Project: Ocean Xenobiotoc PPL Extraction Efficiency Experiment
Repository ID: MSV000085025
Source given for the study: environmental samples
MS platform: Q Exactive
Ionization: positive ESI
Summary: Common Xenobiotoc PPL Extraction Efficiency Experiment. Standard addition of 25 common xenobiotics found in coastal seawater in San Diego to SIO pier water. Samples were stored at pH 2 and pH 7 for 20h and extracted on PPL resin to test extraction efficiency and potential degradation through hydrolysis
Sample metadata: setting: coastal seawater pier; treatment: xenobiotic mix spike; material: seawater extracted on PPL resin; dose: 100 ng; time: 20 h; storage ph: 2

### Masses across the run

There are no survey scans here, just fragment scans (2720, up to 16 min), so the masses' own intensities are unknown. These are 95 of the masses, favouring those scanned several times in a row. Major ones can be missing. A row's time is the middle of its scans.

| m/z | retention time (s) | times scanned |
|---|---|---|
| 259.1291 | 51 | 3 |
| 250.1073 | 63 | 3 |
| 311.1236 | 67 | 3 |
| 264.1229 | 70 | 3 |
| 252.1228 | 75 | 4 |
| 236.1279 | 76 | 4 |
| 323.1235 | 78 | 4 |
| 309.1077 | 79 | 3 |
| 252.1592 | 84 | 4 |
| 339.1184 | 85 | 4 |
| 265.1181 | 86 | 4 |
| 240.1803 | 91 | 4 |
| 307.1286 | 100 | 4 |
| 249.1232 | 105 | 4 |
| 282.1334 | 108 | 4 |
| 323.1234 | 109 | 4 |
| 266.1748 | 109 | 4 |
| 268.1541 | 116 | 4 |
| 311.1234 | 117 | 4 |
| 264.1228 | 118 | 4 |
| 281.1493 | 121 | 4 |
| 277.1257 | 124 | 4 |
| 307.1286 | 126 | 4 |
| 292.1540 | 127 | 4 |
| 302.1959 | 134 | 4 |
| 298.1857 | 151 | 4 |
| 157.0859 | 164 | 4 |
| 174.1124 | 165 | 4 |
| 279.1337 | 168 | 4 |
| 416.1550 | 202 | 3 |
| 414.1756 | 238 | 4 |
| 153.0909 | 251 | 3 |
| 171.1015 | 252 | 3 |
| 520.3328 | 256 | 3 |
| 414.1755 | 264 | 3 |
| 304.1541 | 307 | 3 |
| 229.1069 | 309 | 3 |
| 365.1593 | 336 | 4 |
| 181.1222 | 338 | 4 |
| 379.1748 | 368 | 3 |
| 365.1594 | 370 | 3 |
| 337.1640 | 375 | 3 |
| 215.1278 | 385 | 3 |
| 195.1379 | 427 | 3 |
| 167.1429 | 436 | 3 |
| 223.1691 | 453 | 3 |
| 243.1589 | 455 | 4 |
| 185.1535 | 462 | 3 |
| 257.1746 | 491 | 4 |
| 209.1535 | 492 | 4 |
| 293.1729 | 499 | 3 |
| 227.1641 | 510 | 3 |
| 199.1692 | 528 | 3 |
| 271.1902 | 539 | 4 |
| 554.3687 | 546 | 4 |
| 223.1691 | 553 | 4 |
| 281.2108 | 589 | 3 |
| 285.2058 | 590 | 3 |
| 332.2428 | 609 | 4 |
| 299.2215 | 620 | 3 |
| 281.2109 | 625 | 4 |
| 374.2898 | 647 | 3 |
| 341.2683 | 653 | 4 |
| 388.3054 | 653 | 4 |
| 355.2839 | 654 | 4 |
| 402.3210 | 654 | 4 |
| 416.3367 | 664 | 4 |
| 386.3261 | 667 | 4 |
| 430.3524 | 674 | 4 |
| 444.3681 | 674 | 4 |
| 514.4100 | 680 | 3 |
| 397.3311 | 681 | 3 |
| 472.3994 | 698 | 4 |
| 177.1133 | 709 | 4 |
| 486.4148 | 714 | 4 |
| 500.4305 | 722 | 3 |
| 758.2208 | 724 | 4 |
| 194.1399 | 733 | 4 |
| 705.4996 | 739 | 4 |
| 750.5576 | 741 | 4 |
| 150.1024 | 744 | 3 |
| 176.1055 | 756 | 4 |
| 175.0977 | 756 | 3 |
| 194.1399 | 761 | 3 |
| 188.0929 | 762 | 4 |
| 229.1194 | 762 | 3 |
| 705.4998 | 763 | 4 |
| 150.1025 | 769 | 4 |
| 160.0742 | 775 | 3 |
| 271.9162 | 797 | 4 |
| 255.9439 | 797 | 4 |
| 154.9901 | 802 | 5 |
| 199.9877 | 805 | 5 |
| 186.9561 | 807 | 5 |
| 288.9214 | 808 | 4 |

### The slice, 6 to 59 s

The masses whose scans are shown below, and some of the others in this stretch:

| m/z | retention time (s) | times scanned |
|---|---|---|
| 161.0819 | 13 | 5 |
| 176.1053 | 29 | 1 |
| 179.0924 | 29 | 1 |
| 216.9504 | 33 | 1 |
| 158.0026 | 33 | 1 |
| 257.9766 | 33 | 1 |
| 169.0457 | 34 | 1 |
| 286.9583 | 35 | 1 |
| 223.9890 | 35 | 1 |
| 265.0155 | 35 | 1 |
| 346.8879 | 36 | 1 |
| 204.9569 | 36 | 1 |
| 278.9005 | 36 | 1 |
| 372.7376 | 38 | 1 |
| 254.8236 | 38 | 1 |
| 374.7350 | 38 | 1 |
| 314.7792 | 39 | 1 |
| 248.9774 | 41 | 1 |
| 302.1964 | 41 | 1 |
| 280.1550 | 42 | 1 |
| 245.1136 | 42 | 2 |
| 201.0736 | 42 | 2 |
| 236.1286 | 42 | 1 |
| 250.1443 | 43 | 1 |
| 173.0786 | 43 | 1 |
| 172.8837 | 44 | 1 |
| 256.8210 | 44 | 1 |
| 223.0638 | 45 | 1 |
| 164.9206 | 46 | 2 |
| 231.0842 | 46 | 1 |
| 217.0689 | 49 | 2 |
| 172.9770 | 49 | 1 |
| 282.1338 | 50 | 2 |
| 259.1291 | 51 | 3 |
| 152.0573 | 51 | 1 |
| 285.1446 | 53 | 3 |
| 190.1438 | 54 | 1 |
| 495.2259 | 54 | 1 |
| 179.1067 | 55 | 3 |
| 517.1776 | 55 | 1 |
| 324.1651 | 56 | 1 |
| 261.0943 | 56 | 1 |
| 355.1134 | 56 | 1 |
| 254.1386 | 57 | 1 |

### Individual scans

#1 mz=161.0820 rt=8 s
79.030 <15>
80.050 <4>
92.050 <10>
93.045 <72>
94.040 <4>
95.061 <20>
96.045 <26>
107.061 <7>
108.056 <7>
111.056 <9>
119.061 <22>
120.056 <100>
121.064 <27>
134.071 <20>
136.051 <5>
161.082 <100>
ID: The ion is C8H9N4+.
Annotated peaks:
  79.030: C4H3N2+ (C4H6N2 lost)
  80.050: C5H6N+ (C3H3N3 lost)
  92.050: C6H6N+ (C2H3N3 lost)
  93.045: C5H5N2+ (C3H4N2 lost)
  94.040: C4H4N3+ (C4H5N lost)
  95.061: C5H7N2+ (C3H2N2 lost)
  107.061: C6H7N2+ (C2H2N2 lost)
  108.056: C5H6N3+ (C3H3N lost)
  119.061: C7H7N2+ (CH2N2 lost)
  120.056: C6H6N3+ (C2H3N lost)
  121.064: C6H7N3+•
  134.071: C7H8N3+ (HCN lost)
  161.082: precursor

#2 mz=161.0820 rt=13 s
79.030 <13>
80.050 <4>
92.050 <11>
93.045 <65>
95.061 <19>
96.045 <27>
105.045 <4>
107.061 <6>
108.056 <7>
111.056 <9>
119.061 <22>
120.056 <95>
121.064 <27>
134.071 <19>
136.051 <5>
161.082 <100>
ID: The ion is C8H9N4+.
Annotated peaks:
  79.030: C4H3N2+ (C4H6N2 lost)
  80.050: C5H6N+ (C3H3N3 lost)
  92.050: C6H6N+ (C2H3N3 lost)
  93.045: C5H5N2+ (C3H4N2 lost)
  95.061: C5H7N2+ (C3H2N2 lost)
  105.045: C6H5N2+ (C2H4N2 lost)
  107.061: C6H7N2+ (C2H2N2 lost)
  108.056: C5H6N3+ (C3H3N lost)
  119.061: C7H7N2+ (CH2N2 lost)
  120.056: C6H6N3+ (C2H3N lost)
  121.064: C6H7N3+•
  134.071: C7H8N3+ (HCN lost)
  161.082: precursor

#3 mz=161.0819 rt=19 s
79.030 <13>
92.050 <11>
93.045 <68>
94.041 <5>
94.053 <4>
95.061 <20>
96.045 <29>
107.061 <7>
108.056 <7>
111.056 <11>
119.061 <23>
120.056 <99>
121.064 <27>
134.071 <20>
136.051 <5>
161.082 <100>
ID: The ion is C8H9N4+.
Annotated peaks:
  79.030: C4H3N2+ (C4H6N2 lost)
  92.050: C6H6N+ (C2H3N3 lost)
  93.045: C5H5N2+ (C3H4N2 lost)
  94.041: C4H4N3+ (C4H5N lost)
  95.061: C5H7N2+ (C3H2N2 lost)
  107.061: C6H7N2+ (C2H2N2 lost)
  108.056: C5H6N3+ (C3H3N lost)
  119.061: C7H7N2+ (CH2N2 lost)
  120.056: C6H6N3+ (C2H3N lost)
  121.064: C6H7N3+•
  134.071: C7H8N3+ (HCN lost)
  161.082: precursor

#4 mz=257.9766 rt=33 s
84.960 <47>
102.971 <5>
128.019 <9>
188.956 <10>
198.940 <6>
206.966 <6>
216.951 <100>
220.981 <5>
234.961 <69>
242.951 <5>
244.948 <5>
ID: Reads as inorganic or metal-containing ion.

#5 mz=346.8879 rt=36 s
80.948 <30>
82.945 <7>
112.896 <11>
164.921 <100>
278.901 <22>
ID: Reads as inorganic or metal-containing ion.

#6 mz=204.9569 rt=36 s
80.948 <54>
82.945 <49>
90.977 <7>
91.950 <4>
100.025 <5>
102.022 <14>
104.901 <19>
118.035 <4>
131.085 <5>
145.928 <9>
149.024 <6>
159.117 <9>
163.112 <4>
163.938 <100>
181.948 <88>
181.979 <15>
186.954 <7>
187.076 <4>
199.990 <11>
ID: Reads as inorganic or metal-containing ion.

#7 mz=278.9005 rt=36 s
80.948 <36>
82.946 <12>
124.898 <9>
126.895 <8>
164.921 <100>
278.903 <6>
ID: Reads as inorganic or metal-containing ion.

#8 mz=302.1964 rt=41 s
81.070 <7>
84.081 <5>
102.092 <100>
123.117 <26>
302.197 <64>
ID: Tentatively CC1(C)CC(OC(=O)CCC(=O)O)CC(C)(C)N1CCO or a related isomer (C15H27NO5, [M+H]+).
Possible structures for C15H27NO5 [M+H]+ (probability):
  CC1(C)CC(OC(=O)CCC(=O)O)CC(C)(C)N1CCO, p=34%
  CC1(C)CC(O)CC(C)(C)N1CCOC(=O)CCC(=O)O, p=7%
  CCON1C(C)(C)CC(OC(=O)CCC(=O)O)CC1(C)C, p=3%
  other, p=56%
Annotated peaks:
  81.070: C6H9+
  84.081: C5H10N+
  102.092: C5H12NO+
  123.117: C9H15+
  302.197: precursor

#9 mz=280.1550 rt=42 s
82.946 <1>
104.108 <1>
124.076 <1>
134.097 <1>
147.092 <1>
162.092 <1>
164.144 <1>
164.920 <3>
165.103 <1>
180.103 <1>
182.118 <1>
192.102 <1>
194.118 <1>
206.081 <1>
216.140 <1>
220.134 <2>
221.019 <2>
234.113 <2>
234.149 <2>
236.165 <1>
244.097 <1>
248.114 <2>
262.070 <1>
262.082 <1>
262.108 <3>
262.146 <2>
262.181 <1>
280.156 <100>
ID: Ion formula probably C15H22NO4+. This ion alone may not settle the call.
Annotated peaks:
  104.108: C5H14NO+
  124.076: C7H10NO+
  134.097: C9H12N+
  162.092: C10H12NO+
  164.144: C11H18N+
  180.103: C10H14NO2+
  182.118: C10H16NO2+ (C5H6O2 lost)
  192.102: C11H14NO2+ (C4H8O2 lost)
  194.118: C11H16NO2+ (C4H6O2 lost)
  206.081: C11H12NO3+ (C4H10O lost)
  220.134: C13H18NO2+ (C2H4O2 lost)
  234.113: C13H16NO3+ (C2H6O lost)
  234.149: C14H20NO2+ (CH2O2 lost)
  236.165: C14H22NO2+ (CO2 lost)
  280.156: precursor

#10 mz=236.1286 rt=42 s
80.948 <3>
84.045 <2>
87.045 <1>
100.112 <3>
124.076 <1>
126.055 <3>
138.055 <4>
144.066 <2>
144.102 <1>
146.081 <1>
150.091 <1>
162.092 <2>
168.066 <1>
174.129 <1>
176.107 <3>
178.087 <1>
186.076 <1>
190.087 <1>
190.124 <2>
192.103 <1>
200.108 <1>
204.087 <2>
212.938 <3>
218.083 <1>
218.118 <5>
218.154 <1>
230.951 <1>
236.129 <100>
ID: The ion is C13H18NO3+.
Annotated peaks:
  84.045: C4H6NO+
  87.045: C4H7O2+
  100.112: C6H14N+
  124.076: C7H10NO+
  126.055: C6H8NO2+
  138.055: C7H8NO2+ (C6H10O lost)
  144.066: C6H10NO3+ (C7H8 lost)
  144.102: C7H14NO2+ (C6H4O lost)
  146.081: C6H12NO3+ (C7H6 lost)
  150.091: C9H12NO+ (C4H6O2 lost)
  162.092: C10H12NO+ (C3H6O2 lost)
  168.066: C8H10NO3+ (C5H8 lost)
  174.129: C12H16N+ (CH2O3 lost)
  176.107: C11H14NO+ (C2H4O2 lost)
  178.087: C10H12NO2+ (C3H6O lost)
  190.087: C11H12NO2+ (C2H6O lost)
  190.124: C12H16NO+ (CH2O2 lost)
  192.103: C11H14NO2+ (C2H4O lost)
  200.108: C13H14NO+ (2 H2O lost)
  218.118: C13H16NO2+ (H2O lost)
  236.129: precursor

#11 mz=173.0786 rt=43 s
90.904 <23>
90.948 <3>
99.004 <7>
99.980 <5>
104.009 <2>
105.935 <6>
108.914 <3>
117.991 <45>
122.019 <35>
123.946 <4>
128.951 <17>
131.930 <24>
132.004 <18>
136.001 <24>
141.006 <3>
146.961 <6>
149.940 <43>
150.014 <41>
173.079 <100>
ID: Ion formula probably C6H14NaO4+. The call may need more than this one scan.

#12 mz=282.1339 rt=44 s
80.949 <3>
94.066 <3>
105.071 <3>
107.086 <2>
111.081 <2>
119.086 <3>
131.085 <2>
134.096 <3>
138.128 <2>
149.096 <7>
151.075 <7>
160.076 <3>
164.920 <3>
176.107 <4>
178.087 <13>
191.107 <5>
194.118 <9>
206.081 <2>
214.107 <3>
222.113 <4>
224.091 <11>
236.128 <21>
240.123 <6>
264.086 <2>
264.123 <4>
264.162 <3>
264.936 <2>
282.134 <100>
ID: Likely formula C14H19NO5 ([M+H]+, ion C14H20NO5+).
Possible structures for C14H19NO5 [M+H]+ (probability):
  CC(=O)C=CC=C(C)C1CNC(C(=O)O)C1CC(=O)O (in silico), p=22%
  other, p=78%
Annotated peaks:
  94.066: C6H8N+
  105.071: C8H9+
  107.086: C8H11+
  111.081: C7H11O+
  119.086: C9H11+
  131.085: C10H11+
  134.096: C9H12N+
  138.128: C9H16N+
  149.096: C10H13O+
  151.075: C9H11O2+
  160.076: C10H10NO+
  176.107: C11H14NO+
  178.087: C10H12NO2+
  191.107: C12H15O2+ (C2H5NO3 lost)
  194.118: C11H16NO2+ (C3H4O3 lost)
  206.081: C11H12NO3+ (C3H8O2 lost)
  222.113: C12H16NO3+ (C2H4O2 lost)
  224.091: C11H14NO4+ (C3H6O lost)
  236.128: C13H18NO3+ (CH2O2 lost)
  240.123: C12H18NO4+ (C2H2O lost)
  282.134: precursor

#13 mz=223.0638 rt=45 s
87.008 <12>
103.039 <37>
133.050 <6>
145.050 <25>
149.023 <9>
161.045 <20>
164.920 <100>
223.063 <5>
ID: By mass alone: 161.045 C6H9O5+, 145.050 C6H9O4+, 133.050 C5H9O4+, 103.039 C4H7O3+, 87.008 C3H3O3+. No confident formula. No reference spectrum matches.

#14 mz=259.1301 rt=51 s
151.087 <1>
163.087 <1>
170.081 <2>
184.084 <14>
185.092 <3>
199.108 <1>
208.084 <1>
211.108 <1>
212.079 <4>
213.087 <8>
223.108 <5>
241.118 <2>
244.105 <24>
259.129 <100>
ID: By mass alone: 170.081 C8H12NO3+, 151.087 C8H11N2O+. No confident formula. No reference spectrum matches.

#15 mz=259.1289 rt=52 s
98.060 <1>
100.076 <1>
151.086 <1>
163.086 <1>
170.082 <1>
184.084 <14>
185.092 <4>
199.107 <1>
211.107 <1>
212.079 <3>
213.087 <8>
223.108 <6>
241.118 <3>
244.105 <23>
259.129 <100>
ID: Likely formula C11H18N2O5 ([M+H]+, ion C11H19N2O5+).
Possible structures for C11H18N2O5 [M+H]+ (probability):
  aplysiapalythine C, CN=C1CC(O)(CO)CC(NCC(=O)O)=C1OC, p=29%
  COC1=C(NC=C(O)CO)CC(O)(CO)CC1=N (in silico), p=6%
  other, p=65%
Annotated peaks:
  98.060: C5H8NO+
  100.076: C5H10NO+
  163.086: C9H11N2O+
  170.082: C8H12NO3+ (C3H7NO2 lost)
  184.084: C8H12N2O3+•
  185.092: C8H13N2O3+ (C3H6O2 lost)
  211.107: C10H15N2O3+ (CH4O2 lost)
  212.079: C9H12N2O4+•
  213.087: C9H13N2O4+ (C2H6O lost)
  223.108: C11H15N2O3+ (2 H2O lost)
  241.118: C11H17N2O4+ (H2O lost)
  244.105: C10H16N2O5+•
  259.129: precursor

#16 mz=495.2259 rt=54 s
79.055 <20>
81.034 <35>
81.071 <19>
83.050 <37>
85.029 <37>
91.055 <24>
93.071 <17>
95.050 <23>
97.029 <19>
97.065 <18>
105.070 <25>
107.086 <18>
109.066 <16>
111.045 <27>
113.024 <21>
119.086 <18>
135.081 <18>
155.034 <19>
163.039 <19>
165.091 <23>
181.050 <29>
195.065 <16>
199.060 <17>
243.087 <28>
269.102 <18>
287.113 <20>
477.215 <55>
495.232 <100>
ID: By mass alone: 135.081 C9H11O+, 119.086 C9H11+, 113.024 C5H5O3+, 111.045 C6H7O2+, 107.086 C8H11+, 105.070 C8H9+, 97.065 C6H9O+, 97.029 C5H5O2+, 95.050 C6H7O+, 93.071 C7H9+, 91.055 C7H7+, 85.029 C4H5O2+, 83.050 C5H7O+. No confident formula. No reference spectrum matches.

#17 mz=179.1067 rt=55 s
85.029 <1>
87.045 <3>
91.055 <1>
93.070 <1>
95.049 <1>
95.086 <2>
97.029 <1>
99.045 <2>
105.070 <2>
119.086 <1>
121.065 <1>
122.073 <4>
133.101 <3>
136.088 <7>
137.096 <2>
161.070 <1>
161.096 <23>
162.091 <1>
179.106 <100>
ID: The ion is C11H15O2+.
Annotated peaks:
  85.029: C4H5O2+ (C7H10 lost)
  87.045: C4H7O2+ (C7H8 lost)
  91.055: C7H7+ (C4H8O2 lost)
  93.070: C7H9+ (C4H6O2 lost)
  95.049: C6H7O+ (C5H8O lost)
  95.086: C7H11+ (C4H4O2 lost)
  97.029: C5H5O2+ (C6H10 lost)
  99.045: C5H7O2+ (C6H8 lost)
  105.070: C8H9+ (C3H6O2 lost)
  119.086: C9H11+ (C2H4O2 lost)
  121.065: C8H9O+ (C3H6O lost)
  122.073: C8H10O+•
  136.088: C9H12O+•
  137.096: C9H13O+ (C2H2O lost)
  161.096: C11H13O+ (H2O lost)
  179.106: precursor

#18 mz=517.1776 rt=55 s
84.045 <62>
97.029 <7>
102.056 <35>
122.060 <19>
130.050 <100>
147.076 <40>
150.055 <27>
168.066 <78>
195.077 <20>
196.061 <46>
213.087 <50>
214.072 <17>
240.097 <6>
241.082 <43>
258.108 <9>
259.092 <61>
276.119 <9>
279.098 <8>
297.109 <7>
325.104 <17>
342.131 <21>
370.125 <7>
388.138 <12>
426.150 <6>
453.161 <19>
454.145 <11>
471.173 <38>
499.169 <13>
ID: Ion formula probably C20H29N4O12+. Class: Carboxylic acids and derivatives.
Annotated peaks:
  84.045: C4H6NO+
  97.029: C5H5O2+
  102.056: C4H8NO2+
  122.060: C7H8NO+
  130.050: C5H8NO3+
  147.076: C5H11N2O3+
  150.055: C8H8NO2+
  168.066: C8H10NO3+
  195.077: C9H11N2O3+
  196.061: C9H10NO4+
  213.087: C9H13N2O4+
  214.072: C9H12NO5+
  241.082: C10H13N2O5+
  258.108: C10H16N3O5+
  259.092: C10H15N2O6+
  276.119: C10H18N3O6+
  279.098: C13H15N2O5+
  297.109: C13H17N2O6+
  325.104: C14H17N2O7+
  342.131: C14H20N3O7+
  370.125: C15H20N3O8+
  453.161: C16H27N3O12+•
  471.173: C19H27N4O10+ (CH2O2 lost)
  499.169: C20H27N4O11+ (H2O lost)

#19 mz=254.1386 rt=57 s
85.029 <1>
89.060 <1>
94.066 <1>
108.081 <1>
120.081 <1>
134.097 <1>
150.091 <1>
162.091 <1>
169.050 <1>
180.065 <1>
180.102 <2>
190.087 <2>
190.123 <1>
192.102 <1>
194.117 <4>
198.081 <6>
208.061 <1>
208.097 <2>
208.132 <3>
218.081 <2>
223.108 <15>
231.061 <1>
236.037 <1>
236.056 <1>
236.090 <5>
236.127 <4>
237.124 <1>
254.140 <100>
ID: The ion is C13H20NO4+. This ion alone may not settle the call.

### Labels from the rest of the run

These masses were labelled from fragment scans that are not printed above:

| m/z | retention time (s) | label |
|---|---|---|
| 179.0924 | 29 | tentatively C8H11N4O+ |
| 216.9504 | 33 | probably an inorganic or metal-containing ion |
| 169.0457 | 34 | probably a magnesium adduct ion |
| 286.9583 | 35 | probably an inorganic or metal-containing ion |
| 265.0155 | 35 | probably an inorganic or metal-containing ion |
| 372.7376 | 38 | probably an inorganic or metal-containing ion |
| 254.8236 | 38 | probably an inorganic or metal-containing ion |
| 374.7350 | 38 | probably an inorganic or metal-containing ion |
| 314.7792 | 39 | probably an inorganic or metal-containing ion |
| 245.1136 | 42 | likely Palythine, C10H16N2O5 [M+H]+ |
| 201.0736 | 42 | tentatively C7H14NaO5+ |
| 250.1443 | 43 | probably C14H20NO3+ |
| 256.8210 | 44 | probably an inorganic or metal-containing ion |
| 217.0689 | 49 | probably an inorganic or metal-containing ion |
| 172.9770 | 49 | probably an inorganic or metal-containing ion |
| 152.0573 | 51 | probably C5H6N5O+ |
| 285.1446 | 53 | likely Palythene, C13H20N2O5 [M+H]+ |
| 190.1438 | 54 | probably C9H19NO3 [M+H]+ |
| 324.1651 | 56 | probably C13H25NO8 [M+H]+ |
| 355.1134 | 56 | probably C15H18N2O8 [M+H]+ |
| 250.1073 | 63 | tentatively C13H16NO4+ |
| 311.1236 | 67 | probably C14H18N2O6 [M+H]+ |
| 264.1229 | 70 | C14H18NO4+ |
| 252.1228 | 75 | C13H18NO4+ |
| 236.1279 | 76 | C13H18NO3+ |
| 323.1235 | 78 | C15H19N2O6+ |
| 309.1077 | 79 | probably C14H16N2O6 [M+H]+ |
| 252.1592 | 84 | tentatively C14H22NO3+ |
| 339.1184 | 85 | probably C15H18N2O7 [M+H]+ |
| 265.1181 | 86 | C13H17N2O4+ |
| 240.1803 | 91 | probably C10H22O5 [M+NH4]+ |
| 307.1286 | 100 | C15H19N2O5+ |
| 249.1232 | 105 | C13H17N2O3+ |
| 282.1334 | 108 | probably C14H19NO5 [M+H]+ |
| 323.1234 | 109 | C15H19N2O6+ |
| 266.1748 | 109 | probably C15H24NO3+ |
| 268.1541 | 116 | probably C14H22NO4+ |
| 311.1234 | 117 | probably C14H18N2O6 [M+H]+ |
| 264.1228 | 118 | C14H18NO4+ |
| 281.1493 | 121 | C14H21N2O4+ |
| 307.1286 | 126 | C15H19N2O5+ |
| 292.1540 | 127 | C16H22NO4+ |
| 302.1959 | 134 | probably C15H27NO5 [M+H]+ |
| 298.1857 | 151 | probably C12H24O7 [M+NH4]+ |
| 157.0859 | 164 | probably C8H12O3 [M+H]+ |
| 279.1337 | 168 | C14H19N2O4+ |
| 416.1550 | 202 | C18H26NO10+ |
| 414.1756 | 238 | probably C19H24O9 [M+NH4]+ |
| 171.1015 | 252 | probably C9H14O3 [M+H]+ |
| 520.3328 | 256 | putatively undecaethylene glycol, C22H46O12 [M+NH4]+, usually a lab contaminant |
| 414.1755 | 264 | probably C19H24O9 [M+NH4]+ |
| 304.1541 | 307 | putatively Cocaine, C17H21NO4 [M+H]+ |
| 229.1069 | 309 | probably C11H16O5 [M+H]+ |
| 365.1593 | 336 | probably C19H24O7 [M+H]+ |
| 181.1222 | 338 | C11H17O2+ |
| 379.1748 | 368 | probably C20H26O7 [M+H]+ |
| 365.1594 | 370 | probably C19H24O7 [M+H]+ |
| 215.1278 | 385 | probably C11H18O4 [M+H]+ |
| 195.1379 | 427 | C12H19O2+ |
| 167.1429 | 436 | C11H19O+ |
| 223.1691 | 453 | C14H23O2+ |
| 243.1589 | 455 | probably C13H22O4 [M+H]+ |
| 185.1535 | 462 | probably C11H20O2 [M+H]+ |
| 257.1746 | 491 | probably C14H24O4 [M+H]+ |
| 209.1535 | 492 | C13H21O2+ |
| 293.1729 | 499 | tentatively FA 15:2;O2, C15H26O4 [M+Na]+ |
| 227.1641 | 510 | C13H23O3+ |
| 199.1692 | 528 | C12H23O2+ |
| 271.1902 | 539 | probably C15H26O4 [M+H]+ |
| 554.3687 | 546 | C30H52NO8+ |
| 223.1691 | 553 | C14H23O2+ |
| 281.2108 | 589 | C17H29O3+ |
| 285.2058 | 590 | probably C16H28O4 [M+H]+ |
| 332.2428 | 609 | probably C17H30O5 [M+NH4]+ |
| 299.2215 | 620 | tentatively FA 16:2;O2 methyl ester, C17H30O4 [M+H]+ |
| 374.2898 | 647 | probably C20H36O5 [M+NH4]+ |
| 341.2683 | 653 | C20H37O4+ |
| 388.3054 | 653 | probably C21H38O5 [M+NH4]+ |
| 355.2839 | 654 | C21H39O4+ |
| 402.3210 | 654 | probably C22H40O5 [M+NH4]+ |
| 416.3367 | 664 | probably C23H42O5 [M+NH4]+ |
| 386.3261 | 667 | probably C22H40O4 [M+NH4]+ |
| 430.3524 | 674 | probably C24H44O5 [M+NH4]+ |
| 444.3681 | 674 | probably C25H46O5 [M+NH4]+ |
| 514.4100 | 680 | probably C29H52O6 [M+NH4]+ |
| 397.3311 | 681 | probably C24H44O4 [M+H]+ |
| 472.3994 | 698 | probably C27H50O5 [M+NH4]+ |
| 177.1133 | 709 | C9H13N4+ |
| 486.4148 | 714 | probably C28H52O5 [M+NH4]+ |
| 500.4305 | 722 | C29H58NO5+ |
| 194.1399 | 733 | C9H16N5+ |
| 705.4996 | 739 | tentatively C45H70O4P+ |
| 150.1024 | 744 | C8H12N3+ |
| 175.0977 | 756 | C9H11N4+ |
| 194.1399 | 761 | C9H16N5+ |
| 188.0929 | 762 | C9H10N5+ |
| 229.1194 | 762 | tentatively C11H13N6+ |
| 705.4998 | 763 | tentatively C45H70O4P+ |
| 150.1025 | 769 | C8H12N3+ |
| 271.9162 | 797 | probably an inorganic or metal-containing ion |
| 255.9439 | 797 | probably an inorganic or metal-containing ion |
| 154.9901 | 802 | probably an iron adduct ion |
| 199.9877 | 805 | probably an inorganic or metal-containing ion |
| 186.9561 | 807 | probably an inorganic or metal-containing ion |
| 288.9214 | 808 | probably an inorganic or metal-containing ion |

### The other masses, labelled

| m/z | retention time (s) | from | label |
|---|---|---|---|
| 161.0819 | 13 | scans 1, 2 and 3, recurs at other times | C8H9N4+ (perhaps background, or a peak's tail) |
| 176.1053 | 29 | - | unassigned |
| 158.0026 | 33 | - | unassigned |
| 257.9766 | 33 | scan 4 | probably an inorganic or metal-containing ion |
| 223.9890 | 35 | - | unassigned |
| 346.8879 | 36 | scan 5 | probably an inorganic or metal-containing ion |
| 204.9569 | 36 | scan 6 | probably an inorganic or metal-containing ion |
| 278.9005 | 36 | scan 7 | probably an inorganic or metal-containing ion |
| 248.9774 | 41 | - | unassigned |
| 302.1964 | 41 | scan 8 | tentatively CC1(C)CC(OC(=O)CCC(=O)O)CC(C)(C)N1CCO or an isomer, C15H27NO5 [M+H]+, usually a lab contaminant |
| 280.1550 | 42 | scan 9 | tentatively C15H22NO4+ |
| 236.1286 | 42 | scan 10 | C13H18NO3+ |
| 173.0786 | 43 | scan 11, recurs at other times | tentatively C6H14NaO4+ (perhaps background, or a peak's tail) |
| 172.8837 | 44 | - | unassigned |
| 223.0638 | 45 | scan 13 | unassigned |
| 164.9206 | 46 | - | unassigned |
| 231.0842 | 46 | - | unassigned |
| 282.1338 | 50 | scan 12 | probably C14H19NO5 [M+H]+ |
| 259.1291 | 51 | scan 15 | probably C11H18N2O5 [M+H]+ |
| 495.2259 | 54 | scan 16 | unassigned |
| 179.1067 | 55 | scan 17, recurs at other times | C11H15O2+ (perhaps background, or a peak's tail) |
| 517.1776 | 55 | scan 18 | tentatively C20H29N4O12+ |
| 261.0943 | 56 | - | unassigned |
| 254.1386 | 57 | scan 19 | probably C13H20NO4+ |
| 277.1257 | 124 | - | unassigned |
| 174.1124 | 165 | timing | probably [M+NH4]+ of the molecule that gives 157.0859 (C8H12O3) |
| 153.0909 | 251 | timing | probably [M+H-H2O]+ of the molecule that gives 171.1015 (C9H14O3) |
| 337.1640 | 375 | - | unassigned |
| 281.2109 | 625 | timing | probably [M+H-H2O]+ of the molecule that gives 299.2215 (tentatively FA 16:2;O2 methyl ester) |
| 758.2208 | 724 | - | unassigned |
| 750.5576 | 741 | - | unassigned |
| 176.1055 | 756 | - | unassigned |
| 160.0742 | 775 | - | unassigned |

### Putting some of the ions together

- At 164 s, 2 masses probably come from one molecule, C8H12O3: 157.0859 [M+H]+ and 174.1124 [M+NH4]+.
- At 252 s, 2 masses probably come from one molecule, C9H14O3: 171.1015 [M+H]+ and 153.0909 [M+H-H2O]+.
- At 620 s, 2 masses probably come from one molecule, tentatively FA 16:2;O2 methyl ester (C17H30O4): 299.2215 [M+H]+ and 281.2109 [M+H-H2O]+.